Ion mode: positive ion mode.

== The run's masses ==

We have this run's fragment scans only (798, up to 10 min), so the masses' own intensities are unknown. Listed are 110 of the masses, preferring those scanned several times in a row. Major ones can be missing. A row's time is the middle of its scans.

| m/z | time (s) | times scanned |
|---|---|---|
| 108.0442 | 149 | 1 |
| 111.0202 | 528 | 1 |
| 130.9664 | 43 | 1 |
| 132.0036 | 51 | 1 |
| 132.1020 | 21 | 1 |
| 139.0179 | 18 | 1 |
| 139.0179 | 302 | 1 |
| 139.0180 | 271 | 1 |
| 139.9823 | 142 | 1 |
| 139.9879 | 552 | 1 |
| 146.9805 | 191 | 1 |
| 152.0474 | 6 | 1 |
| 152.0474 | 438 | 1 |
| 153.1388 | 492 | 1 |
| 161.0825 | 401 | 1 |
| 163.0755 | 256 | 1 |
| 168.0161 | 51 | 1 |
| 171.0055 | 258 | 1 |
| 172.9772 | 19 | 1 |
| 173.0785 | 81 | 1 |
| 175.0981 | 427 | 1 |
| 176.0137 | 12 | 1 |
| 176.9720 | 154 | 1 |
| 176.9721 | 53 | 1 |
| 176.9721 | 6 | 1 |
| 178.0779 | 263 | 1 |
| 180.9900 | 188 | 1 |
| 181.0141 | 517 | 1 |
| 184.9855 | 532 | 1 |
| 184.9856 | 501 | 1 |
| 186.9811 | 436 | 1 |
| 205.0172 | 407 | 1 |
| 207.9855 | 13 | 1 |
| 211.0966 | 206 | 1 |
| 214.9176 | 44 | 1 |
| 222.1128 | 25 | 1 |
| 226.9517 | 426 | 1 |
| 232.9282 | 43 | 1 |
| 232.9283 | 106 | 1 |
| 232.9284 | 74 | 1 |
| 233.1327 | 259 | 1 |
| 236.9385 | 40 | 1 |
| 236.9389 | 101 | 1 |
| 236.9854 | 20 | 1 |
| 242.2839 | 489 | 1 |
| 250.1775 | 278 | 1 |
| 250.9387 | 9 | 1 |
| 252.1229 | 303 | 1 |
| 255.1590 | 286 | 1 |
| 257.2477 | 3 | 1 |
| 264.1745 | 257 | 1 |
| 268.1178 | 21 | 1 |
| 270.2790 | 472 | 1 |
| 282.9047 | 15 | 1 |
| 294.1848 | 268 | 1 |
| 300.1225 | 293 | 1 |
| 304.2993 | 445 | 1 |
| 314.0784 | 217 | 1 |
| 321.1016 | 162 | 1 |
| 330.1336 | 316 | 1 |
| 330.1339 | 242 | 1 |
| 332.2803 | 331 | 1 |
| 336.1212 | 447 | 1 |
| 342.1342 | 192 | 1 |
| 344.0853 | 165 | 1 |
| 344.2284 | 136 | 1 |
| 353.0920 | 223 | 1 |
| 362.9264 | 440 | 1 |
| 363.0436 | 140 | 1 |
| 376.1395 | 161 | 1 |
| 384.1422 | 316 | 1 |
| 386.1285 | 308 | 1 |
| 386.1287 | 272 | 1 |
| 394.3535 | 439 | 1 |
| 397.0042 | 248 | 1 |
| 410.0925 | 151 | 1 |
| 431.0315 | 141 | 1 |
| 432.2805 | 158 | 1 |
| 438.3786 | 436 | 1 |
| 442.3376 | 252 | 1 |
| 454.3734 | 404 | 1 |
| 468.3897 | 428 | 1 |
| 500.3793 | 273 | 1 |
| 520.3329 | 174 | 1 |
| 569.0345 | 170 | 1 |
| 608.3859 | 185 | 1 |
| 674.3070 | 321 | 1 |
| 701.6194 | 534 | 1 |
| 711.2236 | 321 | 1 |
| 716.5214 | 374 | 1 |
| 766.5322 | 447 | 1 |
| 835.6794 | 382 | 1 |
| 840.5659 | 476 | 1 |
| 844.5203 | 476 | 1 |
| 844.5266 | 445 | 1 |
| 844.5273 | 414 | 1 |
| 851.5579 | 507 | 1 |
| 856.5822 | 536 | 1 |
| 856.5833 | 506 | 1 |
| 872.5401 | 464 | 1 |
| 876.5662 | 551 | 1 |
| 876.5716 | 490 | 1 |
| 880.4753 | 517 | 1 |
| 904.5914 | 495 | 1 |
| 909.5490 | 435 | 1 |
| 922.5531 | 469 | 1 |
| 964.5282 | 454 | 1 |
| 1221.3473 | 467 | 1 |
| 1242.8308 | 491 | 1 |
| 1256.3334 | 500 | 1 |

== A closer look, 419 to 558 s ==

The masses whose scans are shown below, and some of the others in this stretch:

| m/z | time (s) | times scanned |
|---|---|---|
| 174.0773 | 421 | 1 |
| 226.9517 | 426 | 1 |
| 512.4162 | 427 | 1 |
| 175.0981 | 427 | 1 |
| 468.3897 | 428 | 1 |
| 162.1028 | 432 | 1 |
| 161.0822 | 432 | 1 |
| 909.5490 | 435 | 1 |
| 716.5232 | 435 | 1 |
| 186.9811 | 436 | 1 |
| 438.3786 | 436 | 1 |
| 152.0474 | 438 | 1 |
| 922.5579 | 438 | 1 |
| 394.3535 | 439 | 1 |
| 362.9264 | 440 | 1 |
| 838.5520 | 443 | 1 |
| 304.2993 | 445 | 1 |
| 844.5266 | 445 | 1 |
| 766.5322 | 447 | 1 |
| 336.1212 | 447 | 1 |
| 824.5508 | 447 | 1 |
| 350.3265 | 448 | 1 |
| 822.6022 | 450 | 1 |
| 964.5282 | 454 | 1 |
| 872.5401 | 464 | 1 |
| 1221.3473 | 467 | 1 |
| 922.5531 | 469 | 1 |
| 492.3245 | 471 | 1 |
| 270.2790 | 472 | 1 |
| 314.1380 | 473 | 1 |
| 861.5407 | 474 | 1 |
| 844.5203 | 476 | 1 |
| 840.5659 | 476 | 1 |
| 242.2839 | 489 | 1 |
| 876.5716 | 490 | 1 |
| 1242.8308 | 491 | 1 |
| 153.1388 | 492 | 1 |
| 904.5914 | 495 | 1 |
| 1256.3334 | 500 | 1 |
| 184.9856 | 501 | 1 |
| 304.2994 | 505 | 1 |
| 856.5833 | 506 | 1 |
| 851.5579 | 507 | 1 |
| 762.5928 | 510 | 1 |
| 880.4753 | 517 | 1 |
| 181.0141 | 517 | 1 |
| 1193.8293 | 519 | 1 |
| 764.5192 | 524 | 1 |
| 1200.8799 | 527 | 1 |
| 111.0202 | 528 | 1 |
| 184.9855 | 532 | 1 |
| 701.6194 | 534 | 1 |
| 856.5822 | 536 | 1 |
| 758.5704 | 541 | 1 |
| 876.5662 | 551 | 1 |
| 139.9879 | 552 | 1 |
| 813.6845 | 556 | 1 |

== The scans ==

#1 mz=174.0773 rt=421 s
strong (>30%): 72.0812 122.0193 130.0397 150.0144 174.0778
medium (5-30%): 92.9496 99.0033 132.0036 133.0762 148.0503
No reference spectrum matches. No confident formula.

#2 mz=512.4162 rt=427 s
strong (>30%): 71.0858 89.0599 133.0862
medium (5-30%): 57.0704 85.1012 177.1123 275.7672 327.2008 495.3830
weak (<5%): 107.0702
Ion C26H58NO8+, likely [M+NH4]+ of C26H54O8; structure open. Class: Organooxygen compounds.
Ranked candidates for C26H54O8 [M+NH4]+: Dodecylheptaglycol, CCCCCCCCCCCCOCCOCCOCCOCCOCCOCCOCCO 0.51; none of these 0.49
Assigned peaks: 327.2008 C14H31O8+; 177.1123 C8H17O4+; 133.0862 C6H13O3+; 107.0702 C4H11O3+; 89.0599 C4H9O2+; 85.1012 C6H13+; 71.0858 C5H11+; 57.0704 C4H9+

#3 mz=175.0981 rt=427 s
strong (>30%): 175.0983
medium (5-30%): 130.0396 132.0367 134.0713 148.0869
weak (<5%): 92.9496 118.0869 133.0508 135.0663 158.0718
The ion is C9H11N4+.
Assigned peaks: 175.0983 C9H11N4+ precursor; 158.0718 C9H8N3+; 148.0869 C8H10N3+; 135.0663 C6H7N4+; 134.0713 C7H8N3+; 133.0508 C6H5N4+; 130.0396 C7H4N3+

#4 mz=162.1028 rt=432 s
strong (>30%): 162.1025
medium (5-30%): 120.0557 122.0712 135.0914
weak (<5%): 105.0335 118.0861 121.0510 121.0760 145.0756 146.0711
The ion is C9H12N3+.
Assigned peaks: 162.1025 C9H12N3+ precursor; 146.0711 C8H8N3+; 145.0756 C9H9N2+; 135.0914 C8H11N2+; 122.0712 C6H8N3+; 121.0760 C7H9N2+; 120.0557 C6H6N3+

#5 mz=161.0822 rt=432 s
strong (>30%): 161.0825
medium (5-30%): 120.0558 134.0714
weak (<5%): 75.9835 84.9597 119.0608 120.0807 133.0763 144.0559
The ion is C8H9N4+.
Assigned peaks: 161.0825 C8H9N4+ precursor; 144.0559 C8H6N3+; 134.0714 C7H8N3+; 120.0558 C6H6N3+; 119.0608 C7H7N2+

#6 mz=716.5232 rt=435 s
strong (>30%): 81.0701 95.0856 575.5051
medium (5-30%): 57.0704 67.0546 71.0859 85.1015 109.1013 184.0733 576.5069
The ion is C39H75NO8P+. Class: Glycerophospholipids.
Assigned peaks: 575.5051 C37H67O4+; 184.0733 C5H15NO4P+; 109.1013 C8H13+; 95.0856 C7H11+; 85.1015 C6H13+; 81.0701 C6H9+; 71.0859 C5H11+; 67.0546 C5H7+; 57.0704 C4H9+

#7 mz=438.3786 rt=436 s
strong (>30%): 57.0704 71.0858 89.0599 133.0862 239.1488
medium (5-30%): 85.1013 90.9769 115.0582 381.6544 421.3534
Ion C23H52NO6+, likely [M+NH4]+ of C23H48O6; structure open. Class: Organooxygen compounds.
Assigned peaks: 421.3534 C23H49O6+; 239.1488 C10H23O6+; 85.1013 C6H13+; 71.0858 C5H11+; 57.0704 C4H9+

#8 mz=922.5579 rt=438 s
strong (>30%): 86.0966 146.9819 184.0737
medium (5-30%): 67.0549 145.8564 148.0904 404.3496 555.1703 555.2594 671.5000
Tentative composition C51H82NNaO10P+. Another ion of the same compound would help confirm this.
Assigned peaks: 404.3496 C24H47NNaO2+; 146.9819 C2H5NaO4P+; 86.0966 C5H12N+; 67.0549 C5H7+

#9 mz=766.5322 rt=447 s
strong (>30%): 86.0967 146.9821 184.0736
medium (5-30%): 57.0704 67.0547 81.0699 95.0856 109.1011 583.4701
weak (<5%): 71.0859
Tentative composition C41H78NNaO8P+. Class: Glycerophospholipids.
Assigned peaks: 146.9821 C2H5NaO4P+; 109.1011 C8H13+; 95.0856 C7H11+; 86.0967 C5H12N+; 81.0699 C6H9+; 71.0859 C5H11+; 67.0547 C5H7+; 57.0704 C4H9+

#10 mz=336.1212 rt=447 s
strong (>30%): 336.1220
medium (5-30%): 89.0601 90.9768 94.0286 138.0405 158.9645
Tentative composition C18H19NNaO4+. Another ion of the same compound would help confirm this.

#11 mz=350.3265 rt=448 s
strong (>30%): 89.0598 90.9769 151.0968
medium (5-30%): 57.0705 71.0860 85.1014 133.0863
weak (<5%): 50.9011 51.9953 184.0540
Ion C19H44NO4+, likely [M+NH4]+ of C19H40O4; structure open. Class: Organooxygen compounds.
Ranked candidates for C19H40O4 [M+NH4]+: 2-[2-(2-tridecoxyethoxy)ethoxy]ethanol, CCCCCCCCCCCCCOCCOCCOCCO 0.50; 2-[2-(2-tridecan-2-yloxyethoxy)ethoxy]ethanol, CCCCCCCCCCCC(C)OCCOCCOCCO 0.09; none of these 0.41
Assigned peaks: 151.0968 C6H15O4+; 85.1014 C6H13+; 71.0860 C5H11+; 57.0705 C4H9+

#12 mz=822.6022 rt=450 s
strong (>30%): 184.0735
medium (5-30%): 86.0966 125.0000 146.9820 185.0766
Tentative composition C47H85NO8P+.
Assigned peaks: 184.0735 C5H15NO4P+; 125.0000 C2H6O4P+; 86.0966 C5H12N+

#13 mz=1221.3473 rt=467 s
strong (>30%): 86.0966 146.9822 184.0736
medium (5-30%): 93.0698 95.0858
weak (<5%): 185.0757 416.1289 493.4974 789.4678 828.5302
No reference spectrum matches. No confident formula.

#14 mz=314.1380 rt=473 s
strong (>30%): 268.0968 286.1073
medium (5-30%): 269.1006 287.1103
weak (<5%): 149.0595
Likely Coumarin 314, CCOC(=O)c1cc2cc3c4c(c2oc1=O)CCCN4CCC3 or a close isomer (C18H19NO4, [M+H]+). Class: Coumarins and derivatives.
Ranked candidates for C18H19NO4 [M+H]+: Coumarin 314, CCOC(=O)c1cc2cc3c4c(c2oc1=O)CCCN4CCC3 0.48; none of these 0.52
Assigned peaks: 286.1073 C16H16NO4+; 268.0968 C16H14NO3+

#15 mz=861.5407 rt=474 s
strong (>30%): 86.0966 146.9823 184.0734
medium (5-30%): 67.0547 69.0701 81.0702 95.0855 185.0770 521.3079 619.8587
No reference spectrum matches. No confident formula.

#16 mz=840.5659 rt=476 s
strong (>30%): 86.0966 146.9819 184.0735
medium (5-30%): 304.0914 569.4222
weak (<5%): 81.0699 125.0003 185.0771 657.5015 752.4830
Tentative composition C46H81NO10P+. The selected precursor is its M+2 isotope peak.

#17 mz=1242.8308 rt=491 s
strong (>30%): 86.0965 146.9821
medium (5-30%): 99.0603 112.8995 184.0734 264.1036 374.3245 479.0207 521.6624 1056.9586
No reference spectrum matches. No confident formula.

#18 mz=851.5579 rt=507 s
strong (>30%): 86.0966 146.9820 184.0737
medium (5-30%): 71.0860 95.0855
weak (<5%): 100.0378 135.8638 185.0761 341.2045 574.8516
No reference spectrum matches. No confident formula.

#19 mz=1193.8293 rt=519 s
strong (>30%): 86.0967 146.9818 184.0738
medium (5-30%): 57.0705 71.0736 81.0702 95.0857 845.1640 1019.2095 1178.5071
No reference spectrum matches. No confident formula.

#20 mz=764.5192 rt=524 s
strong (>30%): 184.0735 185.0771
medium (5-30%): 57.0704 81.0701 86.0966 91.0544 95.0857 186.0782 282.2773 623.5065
The ion is C43H75NO8P+. Class: Glycerophospholipids.
Assigned peaks: 623.5065 C41H67O4+; 184.0735 C5H15NO4P+; 95.0857 C7H11+; 91.0544 C7H7+; 86.0966 C5H12N+; 81.0701 C6H9+; 57.0704 C4H9+

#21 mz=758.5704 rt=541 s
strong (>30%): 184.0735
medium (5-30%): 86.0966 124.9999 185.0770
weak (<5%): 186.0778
[M+H]+ of PC 34:2, C42H80NO8P (rule-based lipid annotation).
Assigned peaks: 184.0735 C5H15NO4P+; 124.9999 C2H6O4P+; 86.0966 C5H12N+

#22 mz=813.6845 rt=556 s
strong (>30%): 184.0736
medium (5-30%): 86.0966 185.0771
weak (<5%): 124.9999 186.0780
Level 3: SM 42:2;O2 | C47H93N2O6P | [M+H]+.
Assigned peaks: 184.0736 C5H15NO4P+; 124.9999 C2H6O4P+; 86.0966 C5H12N+

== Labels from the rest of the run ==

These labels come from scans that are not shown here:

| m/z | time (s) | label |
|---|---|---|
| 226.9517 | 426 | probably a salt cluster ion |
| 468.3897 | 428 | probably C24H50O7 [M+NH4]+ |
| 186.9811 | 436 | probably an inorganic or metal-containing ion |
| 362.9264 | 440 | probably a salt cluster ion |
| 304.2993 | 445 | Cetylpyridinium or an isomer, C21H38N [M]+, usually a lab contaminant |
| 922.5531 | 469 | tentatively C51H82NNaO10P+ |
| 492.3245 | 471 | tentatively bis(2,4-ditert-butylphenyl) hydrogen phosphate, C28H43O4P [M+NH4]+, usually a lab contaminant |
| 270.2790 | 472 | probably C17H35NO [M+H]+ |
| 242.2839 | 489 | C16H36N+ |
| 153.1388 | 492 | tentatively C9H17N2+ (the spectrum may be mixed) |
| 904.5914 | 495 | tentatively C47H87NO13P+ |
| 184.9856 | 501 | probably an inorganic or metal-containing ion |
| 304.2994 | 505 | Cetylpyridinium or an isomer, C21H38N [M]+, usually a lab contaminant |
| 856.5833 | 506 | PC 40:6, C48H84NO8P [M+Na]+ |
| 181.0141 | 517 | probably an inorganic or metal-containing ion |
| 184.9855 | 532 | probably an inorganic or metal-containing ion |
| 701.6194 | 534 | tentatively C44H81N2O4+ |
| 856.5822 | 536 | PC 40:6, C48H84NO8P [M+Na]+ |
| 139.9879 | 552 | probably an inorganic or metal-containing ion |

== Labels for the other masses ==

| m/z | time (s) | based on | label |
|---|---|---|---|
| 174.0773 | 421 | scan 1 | unknown |
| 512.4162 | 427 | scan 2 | probably C26H54O8 [M+NH4]+ |
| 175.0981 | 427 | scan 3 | C9H11N4+ |
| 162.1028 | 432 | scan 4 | C9H12N3+ |
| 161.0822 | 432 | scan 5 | C8H9N4+ |
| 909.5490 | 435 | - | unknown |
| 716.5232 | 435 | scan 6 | C39H75NO8P+ |
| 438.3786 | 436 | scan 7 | probably C23H48O6 [M+NH4]+ |
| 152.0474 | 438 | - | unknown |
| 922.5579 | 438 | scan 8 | tentatively C51H82NNaO10P+ |
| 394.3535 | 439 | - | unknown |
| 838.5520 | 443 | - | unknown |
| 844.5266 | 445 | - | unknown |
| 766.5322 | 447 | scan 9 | tentatively C41H78NNaO8P+ |
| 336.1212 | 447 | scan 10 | tentatively C18H19NNaO4+ |
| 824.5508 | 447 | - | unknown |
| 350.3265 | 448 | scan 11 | probably C19H40O4 [M+NH4]+ |
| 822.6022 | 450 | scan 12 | tentatively C47H85NO8P+ |
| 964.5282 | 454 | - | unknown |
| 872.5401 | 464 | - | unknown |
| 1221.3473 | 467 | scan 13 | unknown |
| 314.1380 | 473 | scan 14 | likely Coumarin 314 or an isomer, C18H19NO4 [M+H]+, usually a lab contaminant |
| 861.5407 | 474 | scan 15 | unknown |
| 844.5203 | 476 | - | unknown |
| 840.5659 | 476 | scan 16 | perhaps an isotope peak of C46H81NO10P+ |
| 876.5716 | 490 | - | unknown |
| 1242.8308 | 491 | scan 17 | unknown |
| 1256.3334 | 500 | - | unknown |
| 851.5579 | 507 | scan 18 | unknown |
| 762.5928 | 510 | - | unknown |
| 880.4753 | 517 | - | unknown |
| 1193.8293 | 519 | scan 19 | unknown |
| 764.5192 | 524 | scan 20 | C43H75NO8P+ |
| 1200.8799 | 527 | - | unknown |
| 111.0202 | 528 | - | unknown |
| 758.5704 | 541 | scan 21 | PC 34:2, C42H80NO8P [M+H]+ |
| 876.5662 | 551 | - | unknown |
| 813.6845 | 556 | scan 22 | SM 42:2;O2, C47H93N2O6P [M+H]+ |